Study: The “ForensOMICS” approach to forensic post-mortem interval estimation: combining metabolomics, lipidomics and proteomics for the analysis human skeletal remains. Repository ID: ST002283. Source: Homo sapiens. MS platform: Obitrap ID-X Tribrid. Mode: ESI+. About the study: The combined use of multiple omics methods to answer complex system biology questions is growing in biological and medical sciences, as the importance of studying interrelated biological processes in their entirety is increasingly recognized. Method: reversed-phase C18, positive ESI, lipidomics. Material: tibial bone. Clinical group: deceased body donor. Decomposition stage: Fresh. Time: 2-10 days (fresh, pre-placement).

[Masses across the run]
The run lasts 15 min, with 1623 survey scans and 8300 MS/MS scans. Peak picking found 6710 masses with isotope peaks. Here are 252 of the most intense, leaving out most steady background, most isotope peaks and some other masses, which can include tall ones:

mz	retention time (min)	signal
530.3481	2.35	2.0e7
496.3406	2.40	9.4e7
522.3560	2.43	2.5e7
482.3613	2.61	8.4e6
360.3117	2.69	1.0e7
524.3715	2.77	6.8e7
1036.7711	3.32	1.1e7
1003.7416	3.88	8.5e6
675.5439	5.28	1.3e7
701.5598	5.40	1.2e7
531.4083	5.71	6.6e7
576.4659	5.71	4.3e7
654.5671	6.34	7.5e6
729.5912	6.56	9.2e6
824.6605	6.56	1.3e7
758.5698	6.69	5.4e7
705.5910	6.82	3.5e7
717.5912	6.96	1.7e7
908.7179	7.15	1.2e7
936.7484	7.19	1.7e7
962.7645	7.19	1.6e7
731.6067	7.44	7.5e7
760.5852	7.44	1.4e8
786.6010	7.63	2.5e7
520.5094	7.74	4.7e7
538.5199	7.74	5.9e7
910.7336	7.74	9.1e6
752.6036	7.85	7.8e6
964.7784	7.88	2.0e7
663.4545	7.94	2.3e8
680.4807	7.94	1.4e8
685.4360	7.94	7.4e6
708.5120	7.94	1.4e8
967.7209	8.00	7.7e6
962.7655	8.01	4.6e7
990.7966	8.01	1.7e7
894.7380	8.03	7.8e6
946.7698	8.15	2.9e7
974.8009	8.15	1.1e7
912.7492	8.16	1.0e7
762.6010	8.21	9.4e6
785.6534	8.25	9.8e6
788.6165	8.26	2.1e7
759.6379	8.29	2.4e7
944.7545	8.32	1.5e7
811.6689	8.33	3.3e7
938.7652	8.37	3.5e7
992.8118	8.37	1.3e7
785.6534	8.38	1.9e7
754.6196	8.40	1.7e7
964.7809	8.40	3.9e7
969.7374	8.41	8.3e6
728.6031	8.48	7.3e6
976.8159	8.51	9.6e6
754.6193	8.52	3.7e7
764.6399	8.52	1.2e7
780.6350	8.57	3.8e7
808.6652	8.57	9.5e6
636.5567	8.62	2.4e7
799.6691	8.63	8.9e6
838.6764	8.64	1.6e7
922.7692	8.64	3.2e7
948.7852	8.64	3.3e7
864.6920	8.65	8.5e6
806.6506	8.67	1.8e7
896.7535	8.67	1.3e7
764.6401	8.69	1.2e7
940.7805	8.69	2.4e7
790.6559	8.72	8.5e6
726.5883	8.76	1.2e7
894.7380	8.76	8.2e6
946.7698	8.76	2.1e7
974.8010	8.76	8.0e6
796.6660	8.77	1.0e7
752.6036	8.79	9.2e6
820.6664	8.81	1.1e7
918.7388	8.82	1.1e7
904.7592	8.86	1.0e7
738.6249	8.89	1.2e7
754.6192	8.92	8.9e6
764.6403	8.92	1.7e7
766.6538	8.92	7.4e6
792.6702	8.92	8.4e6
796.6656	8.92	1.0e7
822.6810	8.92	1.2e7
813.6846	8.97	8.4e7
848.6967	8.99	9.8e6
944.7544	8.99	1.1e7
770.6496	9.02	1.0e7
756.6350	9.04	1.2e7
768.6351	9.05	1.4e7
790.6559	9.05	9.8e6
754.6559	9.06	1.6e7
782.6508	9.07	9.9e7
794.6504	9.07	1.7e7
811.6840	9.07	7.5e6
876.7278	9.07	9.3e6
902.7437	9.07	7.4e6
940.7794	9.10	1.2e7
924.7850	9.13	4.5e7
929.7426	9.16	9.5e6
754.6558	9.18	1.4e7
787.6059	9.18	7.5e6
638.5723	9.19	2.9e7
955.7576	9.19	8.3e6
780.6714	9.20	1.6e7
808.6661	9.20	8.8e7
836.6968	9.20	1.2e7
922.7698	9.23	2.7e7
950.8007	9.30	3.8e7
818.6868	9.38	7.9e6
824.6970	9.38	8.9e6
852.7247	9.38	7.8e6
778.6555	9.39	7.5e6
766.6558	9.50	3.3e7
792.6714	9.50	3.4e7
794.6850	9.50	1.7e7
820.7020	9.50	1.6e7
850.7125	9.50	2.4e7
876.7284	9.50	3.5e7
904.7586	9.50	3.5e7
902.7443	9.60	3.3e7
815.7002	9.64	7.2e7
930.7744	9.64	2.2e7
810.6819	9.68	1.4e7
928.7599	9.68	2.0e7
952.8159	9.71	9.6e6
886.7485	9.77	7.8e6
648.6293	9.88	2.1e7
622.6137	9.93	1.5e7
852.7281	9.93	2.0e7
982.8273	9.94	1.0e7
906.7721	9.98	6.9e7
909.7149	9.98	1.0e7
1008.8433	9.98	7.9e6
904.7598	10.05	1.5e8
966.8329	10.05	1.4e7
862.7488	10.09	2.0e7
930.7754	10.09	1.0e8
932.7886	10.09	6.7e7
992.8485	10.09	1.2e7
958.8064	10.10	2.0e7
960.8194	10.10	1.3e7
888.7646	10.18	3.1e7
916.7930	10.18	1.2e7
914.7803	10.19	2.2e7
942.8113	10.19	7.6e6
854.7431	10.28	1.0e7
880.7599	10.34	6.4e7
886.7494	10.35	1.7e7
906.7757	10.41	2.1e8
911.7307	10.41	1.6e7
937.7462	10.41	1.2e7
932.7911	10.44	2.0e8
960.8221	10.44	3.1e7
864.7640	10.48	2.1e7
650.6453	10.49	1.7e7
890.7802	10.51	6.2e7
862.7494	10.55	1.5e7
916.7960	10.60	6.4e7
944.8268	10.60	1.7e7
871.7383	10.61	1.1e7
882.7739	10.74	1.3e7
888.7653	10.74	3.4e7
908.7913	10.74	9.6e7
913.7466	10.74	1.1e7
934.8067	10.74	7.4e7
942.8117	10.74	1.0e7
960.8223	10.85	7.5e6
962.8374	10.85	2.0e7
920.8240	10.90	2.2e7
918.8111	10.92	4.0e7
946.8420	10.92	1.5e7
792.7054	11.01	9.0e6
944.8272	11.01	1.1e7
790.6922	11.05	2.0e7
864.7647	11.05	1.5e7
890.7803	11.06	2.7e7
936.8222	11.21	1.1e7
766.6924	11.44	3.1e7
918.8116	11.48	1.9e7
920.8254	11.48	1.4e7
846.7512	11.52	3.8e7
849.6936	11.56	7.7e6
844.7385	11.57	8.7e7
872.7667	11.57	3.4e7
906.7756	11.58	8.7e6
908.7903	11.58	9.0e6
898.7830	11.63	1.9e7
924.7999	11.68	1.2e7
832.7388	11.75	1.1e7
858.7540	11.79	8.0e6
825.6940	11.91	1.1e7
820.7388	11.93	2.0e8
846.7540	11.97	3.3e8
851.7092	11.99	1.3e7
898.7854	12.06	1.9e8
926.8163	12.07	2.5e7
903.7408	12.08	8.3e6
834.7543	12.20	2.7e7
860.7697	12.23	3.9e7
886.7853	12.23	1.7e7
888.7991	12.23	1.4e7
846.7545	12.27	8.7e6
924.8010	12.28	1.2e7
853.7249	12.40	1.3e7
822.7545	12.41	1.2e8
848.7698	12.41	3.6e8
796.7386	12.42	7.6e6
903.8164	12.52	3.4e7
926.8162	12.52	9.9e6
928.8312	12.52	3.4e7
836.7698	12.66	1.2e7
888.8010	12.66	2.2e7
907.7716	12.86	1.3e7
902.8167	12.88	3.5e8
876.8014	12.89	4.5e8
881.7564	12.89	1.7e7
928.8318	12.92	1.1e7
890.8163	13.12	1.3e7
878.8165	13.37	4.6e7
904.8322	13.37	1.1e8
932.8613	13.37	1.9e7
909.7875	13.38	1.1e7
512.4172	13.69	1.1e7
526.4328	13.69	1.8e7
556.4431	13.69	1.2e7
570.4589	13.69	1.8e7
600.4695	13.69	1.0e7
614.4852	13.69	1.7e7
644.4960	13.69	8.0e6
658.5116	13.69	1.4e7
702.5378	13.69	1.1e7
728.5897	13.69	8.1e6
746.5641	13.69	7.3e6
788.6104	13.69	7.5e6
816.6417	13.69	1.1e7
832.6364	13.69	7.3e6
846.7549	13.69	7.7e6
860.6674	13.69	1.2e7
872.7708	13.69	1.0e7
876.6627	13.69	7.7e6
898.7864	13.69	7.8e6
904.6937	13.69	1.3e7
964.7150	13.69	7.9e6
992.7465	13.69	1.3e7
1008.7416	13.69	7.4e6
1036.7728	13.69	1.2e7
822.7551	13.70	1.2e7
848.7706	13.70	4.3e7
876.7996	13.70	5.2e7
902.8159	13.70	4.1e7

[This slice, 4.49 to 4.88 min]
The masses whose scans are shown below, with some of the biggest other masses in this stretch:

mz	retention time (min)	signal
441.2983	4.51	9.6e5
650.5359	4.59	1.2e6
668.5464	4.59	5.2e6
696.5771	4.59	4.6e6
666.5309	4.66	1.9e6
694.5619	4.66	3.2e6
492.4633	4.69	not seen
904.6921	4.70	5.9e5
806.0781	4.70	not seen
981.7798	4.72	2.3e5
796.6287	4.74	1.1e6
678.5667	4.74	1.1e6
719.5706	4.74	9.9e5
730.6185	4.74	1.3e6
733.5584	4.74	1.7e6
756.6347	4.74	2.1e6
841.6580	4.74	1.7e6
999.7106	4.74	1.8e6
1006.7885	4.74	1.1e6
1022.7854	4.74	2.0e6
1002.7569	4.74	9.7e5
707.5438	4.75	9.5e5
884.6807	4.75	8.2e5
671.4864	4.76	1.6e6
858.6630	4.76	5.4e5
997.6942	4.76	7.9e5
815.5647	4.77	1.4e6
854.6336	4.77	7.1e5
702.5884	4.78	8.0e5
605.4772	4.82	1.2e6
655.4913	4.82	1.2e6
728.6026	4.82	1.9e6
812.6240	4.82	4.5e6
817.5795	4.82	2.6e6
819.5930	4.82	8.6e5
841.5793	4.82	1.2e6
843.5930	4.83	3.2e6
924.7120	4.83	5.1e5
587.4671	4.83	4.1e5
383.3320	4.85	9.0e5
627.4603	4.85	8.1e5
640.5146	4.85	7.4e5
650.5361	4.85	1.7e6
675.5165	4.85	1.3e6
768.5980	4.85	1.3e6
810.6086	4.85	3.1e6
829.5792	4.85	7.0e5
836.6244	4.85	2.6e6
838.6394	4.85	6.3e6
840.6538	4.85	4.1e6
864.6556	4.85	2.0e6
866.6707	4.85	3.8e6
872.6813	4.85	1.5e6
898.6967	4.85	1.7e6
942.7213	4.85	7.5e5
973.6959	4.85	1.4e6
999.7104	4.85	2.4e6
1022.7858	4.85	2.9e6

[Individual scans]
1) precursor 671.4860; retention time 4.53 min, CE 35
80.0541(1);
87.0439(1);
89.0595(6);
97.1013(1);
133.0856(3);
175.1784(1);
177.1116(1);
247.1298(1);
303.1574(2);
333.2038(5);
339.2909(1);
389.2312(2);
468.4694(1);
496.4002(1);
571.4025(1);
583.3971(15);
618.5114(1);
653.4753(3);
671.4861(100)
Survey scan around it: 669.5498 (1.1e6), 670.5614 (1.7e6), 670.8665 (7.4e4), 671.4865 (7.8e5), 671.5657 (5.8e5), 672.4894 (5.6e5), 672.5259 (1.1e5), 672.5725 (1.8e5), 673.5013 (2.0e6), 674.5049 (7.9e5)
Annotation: Ion formula probably C39H68NaO7+. Confidence 0.65.
Peak formulas, by exact mass: 87.0439 = C4H7O2+ | 97.1013 = C7H13+ | 247.1298 = C13H20NaO3+ | 339.2909 = C21H39O3+ | 583.3971 = C34H56NaO6+ | 653.4753 = C39H66NaO6+ | 671.4861 = C39H68NaO7+ (precursor)

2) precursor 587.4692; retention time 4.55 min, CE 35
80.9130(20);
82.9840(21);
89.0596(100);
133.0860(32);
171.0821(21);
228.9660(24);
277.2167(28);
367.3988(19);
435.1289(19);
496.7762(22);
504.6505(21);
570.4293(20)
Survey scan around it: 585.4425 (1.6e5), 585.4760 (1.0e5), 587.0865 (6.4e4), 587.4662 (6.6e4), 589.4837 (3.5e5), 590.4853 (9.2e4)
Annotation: By mass alone: 89.0596 C4H9O2+. Commonly read as 89.0596 (polyethylene glycol unit), though other structures fit.

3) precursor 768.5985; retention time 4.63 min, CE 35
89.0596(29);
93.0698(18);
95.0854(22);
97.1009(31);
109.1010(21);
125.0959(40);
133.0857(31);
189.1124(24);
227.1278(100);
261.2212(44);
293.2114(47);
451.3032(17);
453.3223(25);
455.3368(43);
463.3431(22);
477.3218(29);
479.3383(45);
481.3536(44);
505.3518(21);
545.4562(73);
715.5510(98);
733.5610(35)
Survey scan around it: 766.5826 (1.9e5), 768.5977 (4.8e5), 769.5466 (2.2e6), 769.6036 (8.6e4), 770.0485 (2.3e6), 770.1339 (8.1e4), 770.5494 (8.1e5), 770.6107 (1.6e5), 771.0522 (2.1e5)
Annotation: Losses from the precursor: H2O + NH3 to 733.5610. By mass alone: 109.1010 C8H13+, 97.1009 C7H13+, 95.0854 C7H11+, 93.0698 C7H9+, 89.0596 C4H9O2+. Commonly read as 89.0596 (polyethylene glycol unit), though other structures fit.

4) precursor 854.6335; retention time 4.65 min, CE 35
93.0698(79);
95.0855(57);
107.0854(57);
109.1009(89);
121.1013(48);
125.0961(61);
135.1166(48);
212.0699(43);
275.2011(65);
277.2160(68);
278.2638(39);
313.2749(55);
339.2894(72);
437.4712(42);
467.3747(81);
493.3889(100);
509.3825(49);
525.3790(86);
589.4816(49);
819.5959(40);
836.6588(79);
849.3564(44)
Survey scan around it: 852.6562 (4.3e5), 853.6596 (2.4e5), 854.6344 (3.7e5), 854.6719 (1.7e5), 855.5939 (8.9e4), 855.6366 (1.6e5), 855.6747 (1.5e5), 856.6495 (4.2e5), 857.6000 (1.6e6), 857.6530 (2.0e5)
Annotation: Losses from the precursor: H2O + NH3 to 819.5959. By mass alone: 135.1166 C10H15+, 125.0961 C8H13O+, 109.1009 C8H13+, 107.0854 C8H11+, 95.0855 C7H11+, 93.0698 C7H9+.

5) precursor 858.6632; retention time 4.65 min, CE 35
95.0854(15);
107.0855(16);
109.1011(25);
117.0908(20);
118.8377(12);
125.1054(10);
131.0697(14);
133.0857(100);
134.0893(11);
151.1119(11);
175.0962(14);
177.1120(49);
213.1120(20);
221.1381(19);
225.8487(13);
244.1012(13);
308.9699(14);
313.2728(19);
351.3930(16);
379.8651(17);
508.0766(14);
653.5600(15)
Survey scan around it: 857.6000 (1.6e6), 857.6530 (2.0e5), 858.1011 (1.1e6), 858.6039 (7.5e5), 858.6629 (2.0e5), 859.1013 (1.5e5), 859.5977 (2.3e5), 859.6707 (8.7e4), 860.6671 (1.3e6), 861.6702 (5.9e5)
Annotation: By mass alone: 151.1119 C10H15O+, 109.1011 C8H13+, 107.0855 C8H11+, 95.0854 C7H11+. The spectrum may be mixed.

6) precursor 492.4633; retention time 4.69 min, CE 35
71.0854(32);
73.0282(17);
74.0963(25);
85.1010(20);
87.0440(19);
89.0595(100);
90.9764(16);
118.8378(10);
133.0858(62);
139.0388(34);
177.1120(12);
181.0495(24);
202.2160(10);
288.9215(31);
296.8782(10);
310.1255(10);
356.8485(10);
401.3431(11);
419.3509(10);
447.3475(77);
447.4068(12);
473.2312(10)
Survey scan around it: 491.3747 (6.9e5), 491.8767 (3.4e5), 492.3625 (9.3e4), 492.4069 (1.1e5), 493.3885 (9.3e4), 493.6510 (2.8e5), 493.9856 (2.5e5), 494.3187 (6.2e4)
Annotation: Ion formula probably C28H62NO5+. Confidence 0.44.
Peak formulas, by exact mass: 71.0854 = C5H11+ | 73.0282 = C3H5O2+ | 85.1010 = C6H13+ | 87.0440 = C4H7O2+ | 202.2160 = C12H28NO+

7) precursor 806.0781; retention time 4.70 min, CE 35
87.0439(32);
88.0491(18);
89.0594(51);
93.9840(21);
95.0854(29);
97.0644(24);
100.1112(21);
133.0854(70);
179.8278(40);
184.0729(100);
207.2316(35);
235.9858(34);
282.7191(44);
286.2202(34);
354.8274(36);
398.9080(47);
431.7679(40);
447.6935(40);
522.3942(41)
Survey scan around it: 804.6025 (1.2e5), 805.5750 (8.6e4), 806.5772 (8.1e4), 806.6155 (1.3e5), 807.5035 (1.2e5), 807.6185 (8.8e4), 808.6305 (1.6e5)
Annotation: By mass alone: 100.1112 C6H14N+, 95.0854 C7H11+, 89.0594 C4H9O2+, 87.0439 C4H7O2+. Commonly read as 89.0594 (polyethylene glycol unit), though other structures fit.

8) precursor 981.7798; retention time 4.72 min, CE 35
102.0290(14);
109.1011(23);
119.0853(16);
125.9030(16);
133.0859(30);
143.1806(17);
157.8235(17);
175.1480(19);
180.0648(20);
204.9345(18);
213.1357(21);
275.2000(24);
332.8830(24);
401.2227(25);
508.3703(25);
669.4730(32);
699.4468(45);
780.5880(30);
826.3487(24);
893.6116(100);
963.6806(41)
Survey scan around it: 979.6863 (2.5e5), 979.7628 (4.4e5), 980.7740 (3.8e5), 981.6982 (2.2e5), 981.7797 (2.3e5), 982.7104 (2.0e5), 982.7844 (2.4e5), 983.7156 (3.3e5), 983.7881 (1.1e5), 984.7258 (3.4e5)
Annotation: By mass alone: 119.0853 C9H11+, 109.1011 C8H13+.

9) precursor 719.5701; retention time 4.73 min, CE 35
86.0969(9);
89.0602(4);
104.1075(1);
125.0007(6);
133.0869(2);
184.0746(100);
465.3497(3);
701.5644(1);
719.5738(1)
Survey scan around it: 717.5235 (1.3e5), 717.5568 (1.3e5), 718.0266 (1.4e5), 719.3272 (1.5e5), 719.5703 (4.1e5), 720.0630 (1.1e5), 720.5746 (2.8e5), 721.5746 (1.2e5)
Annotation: C39H80N2O7P+; most likely C39H79N2O7P as [M+H]+. No structure assigned. Confidence 0.86.
Peak formulas, by exact mass: 86.0969 = C5H12N+ | 184.0746 = C12H10NO+ | 719.5738 = C39H80N2O7P+ (precursor)

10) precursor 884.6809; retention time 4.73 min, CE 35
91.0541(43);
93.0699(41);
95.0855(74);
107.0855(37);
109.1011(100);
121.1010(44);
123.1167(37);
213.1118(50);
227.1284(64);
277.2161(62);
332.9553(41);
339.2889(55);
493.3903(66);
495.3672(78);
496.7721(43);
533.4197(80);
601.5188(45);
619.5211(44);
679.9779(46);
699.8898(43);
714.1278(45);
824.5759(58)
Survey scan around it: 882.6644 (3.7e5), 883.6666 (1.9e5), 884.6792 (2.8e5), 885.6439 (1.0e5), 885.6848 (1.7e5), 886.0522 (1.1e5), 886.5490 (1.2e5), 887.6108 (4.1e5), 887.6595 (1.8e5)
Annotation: By mass alone: 123.1167 C9H15+, 109.1011 C8H13+, 107.0855 C8H11+, 95.0855 C7H11+, 93.0699 C7H9+, 91.0541 C7H7+. Commonly read as 91.0541 (benzyl or tropylium), though other structures fit.

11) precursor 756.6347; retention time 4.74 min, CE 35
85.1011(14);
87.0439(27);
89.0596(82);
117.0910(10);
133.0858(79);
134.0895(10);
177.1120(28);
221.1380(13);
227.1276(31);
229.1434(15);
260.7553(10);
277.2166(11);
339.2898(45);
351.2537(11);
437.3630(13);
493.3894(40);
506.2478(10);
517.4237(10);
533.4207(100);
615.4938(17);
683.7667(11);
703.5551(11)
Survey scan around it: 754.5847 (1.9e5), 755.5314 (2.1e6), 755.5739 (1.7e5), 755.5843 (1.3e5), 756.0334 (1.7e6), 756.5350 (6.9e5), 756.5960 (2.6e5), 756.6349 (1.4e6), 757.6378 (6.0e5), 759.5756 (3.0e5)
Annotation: Ion formula probably C44H86NO8+. This scan alone may not settle the call. Confidence 0.78. The spectrum may be mixed.
Peak formulas, by exact mass: 85.1011 = C6H13+ | 87.0439 = C4H7O2+ | 117.0910 = C6H13O2+ | 227.1276 = C12H19O4+ | 229.1434 = C12H21O4+ | 277.2166 = C18H29O2+ | 339.2898 = C21H39O3+ | 351.2537 = C21H35O4+ | 437.3630 = C27H49O4+

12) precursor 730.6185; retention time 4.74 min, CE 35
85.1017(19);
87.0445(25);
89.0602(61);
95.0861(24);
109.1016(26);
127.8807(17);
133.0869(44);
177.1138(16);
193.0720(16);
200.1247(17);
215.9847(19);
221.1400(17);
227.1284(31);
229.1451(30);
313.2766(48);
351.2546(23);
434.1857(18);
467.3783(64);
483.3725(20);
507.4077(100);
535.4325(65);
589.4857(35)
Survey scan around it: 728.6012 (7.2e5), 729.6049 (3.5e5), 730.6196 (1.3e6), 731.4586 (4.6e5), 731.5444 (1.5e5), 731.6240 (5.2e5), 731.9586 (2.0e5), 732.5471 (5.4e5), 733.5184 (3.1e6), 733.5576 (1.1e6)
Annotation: By mass alone: 109.1016 C8H13+, 95.0861 C7H11+, 89.0602 C4H9O2+, 87.0445 C4H7O2+, 85.1017 C6H13+. Commonly read as 89.0602 (polyethylene glycol unit), though other structures fit.

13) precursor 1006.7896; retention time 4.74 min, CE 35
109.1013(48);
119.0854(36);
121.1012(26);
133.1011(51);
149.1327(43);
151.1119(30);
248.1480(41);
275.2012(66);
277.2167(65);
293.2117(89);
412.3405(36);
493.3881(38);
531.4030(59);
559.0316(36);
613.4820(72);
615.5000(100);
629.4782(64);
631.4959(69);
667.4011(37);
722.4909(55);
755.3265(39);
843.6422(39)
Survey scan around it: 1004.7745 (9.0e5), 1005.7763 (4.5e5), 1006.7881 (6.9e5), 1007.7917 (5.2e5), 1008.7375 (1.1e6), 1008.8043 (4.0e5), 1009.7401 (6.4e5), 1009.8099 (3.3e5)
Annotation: By mass alone: 151.1119 C10H15O+, 149.1327 C11H17+, 119.0854 C9H11+, 109.1013 C8H13+.

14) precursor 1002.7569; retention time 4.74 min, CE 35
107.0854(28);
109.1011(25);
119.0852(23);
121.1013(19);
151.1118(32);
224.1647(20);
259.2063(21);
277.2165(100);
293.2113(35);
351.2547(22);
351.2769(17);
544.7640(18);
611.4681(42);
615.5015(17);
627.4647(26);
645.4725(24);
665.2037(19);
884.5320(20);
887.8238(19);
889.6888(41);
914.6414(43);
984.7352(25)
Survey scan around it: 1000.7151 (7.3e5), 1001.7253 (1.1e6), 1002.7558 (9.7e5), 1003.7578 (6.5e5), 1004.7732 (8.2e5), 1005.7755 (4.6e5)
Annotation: By mass alone: 151.1118 C10H15O+, 119.0852 C9H11+, 109.1011 C8H13+, 107.0854 C8H11+.

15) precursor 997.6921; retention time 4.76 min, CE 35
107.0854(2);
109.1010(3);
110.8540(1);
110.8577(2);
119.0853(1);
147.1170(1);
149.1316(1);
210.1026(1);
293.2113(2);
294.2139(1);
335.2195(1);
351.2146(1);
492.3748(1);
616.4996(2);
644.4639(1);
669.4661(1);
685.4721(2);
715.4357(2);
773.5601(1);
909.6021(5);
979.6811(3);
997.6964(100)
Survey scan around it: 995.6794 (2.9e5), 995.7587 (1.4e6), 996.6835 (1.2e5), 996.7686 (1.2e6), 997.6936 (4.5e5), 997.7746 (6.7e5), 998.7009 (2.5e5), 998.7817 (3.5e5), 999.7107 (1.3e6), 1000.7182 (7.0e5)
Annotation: Ion formula probably C57H98NaO12+. The spectrum may be mixed.
Peak formulas, by exact mass: 107.0854 = C8H11+ | 109.1010 = C8H13+ | 119.0853 = C9H11+ | 147.1170 = C11H15+ | 149.1316 = C11H17+ | 210.1026 = C15H14O+• | 293.2113 = C18H29O3+ | 669.4661 = C39H66NaO7+ | 715.4357 = C39H64NaO10+ | 909.6021 = C52H86NaO11+ | 979.6811 = C57H96NaO11+ | 997.6964 = C57H98NaO12+ (precursor)

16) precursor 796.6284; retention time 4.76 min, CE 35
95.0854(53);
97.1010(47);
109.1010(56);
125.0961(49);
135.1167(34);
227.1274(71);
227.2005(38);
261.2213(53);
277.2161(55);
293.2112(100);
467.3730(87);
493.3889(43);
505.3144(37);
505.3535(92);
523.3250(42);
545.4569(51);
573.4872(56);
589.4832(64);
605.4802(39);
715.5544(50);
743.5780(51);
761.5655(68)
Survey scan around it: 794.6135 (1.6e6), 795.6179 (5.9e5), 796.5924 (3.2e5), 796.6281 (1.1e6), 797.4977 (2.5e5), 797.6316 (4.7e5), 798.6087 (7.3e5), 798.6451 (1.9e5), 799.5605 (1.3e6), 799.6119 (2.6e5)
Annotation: By mass alone: 135.1167 C10H15+, 125.0961 C8H13O+, 109.1010 C8H13+, 97.1010 C7H13+, 95.0854 C7H11+.

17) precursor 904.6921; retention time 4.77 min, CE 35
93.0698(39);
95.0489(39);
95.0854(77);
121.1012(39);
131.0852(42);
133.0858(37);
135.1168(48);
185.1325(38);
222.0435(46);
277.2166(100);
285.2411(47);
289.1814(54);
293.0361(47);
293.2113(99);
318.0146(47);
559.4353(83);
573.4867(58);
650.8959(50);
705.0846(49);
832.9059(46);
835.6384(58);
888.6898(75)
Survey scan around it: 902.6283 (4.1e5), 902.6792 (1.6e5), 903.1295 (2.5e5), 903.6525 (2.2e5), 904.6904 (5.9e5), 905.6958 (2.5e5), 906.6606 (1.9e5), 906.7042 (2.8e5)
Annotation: By mass alone: 135.1168 C10H15+, 131.0852 C10H11+, 95.0854 C7H11+, 93.0698 C7H9+.

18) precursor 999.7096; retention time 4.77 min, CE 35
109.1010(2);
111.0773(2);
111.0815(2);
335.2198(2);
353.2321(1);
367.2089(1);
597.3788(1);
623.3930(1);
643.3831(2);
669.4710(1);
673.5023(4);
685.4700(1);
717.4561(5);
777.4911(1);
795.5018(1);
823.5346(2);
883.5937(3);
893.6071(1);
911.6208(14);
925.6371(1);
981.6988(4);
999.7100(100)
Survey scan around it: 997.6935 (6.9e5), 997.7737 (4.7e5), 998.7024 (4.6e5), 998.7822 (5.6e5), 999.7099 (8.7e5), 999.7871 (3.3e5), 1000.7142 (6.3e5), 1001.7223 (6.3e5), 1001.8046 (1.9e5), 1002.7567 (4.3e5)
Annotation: Losses from the precursor: H2O to 981.6988. By mass alone: 109.1010 C8H13+.

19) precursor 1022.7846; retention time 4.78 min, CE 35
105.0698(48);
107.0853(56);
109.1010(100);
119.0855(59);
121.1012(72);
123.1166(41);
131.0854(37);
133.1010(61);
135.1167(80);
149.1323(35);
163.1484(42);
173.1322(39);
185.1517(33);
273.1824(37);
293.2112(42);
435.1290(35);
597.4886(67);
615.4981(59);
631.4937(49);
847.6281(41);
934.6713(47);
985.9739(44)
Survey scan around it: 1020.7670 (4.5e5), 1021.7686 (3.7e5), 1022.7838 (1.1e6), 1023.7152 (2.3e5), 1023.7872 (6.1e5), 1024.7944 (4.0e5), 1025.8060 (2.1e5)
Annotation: By mass alone: 173.1322 C13H17+, 163.1484 C12H19+, 149.1323 C11H17+, 135.1167 C10H15+, 131.0854 C10H11+, 123.1166 C9H15+, 119.0855 C9H11+, 109.1010 C8H13+, 107.0853 C8H11+, 105.0698 C8H9+.

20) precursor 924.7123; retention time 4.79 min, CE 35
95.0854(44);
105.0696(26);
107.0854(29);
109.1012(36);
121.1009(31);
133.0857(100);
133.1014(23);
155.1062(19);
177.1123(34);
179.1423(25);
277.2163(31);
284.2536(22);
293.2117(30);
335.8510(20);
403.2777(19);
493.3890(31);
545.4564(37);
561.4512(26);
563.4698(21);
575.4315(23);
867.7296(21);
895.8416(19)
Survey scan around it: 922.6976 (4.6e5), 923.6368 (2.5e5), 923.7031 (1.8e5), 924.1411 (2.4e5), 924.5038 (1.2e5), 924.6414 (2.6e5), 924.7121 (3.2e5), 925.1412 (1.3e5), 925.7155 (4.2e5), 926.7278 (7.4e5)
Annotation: By mass alone: 109.1012 C8H13+, 107.0854 C8H11+, 105.0696 C8H9+, 95.0854 C7H11+. The spectrum may be mixed.

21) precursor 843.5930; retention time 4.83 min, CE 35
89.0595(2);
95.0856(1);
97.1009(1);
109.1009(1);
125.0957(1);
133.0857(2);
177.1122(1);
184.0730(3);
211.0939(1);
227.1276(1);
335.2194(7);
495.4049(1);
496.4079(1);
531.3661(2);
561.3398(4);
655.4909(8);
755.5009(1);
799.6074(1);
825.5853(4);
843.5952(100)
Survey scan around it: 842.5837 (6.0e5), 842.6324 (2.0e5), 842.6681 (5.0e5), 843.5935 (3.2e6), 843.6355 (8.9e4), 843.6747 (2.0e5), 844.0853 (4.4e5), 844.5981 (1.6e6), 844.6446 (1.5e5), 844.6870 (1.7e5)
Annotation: By mass alone: 109.1009 C8H13+, 97.1009 C7H13+, 95.0856 C7H11+, 89.0595 C4H9O2+. Commonly read as 89.0595 (polyethylene glycol unit), though other structures fit.

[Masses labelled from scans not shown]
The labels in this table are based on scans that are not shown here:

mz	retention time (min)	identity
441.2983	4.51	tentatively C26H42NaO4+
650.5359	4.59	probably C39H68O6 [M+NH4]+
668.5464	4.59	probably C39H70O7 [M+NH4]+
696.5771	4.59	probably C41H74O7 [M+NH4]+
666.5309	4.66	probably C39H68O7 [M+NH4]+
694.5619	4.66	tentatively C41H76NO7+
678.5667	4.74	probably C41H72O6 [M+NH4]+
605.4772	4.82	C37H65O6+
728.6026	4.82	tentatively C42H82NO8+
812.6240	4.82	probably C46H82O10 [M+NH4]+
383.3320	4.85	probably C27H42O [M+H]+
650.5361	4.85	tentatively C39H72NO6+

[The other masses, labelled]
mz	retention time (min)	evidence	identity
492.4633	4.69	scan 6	tentatively C28H62NO5+ (not in the survey scan, so doubtful)
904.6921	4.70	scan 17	unassigned
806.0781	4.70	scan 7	unassigned
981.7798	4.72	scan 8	unassigned
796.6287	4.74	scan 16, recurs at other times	unassigned (perhaps background, or a peak's tail)
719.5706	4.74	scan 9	probably C39H79N2O7P [M+H]+
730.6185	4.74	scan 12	unassigned
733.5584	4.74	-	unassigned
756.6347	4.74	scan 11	tentatively C44H86NO8+ (the spectrum may be mixed)
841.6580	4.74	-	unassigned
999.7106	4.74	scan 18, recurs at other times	unassigned (perhaps background, or a peak's tail)
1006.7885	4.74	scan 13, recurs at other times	unassigned (perhaps background, or a peak's tail)
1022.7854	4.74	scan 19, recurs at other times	unassigned (perhaps background, or a peak's tail)
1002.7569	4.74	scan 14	unassigned
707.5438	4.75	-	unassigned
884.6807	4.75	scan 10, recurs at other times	unassigned (perhaps background, or a peak's tail)
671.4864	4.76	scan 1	tentatively C39H68NaO7+
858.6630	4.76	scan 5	unassigned
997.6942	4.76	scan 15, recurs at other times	tentatively C57H98NaO12+ (the spectrum may be mixed) (perhaps background, or a peak's tail)
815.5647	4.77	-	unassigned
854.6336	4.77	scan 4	unassigned
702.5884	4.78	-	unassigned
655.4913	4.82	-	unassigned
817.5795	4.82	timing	probably [M+Na]+ of the molecule that gives 812.6240 (C46H82O10)
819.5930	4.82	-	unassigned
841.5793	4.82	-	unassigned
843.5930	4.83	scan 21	unassigned
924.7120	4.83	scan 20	unassigned
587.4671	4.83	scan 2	unassigned
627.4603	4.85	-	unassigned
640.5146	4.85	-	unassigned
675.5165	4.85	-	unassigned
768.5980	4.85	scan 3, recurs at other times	unassigned (perhaps background, or a peak's tail)
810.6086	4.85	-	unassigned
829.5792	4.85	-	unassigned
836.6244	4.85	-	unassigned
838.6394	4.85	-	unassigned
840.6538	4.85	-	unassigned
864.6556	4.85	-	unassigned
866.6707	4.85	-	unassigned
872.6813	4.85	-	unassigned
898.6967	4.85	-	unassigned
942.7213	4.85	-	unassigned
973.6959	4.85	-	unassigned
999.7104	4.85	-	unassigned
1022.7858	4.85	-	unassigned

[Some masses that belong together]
- At 4.82 min, 2 masses probably come from one molecule, C46H82O10: 812.6240 [M+NH4]+ and 817.5795 [M+Na]+.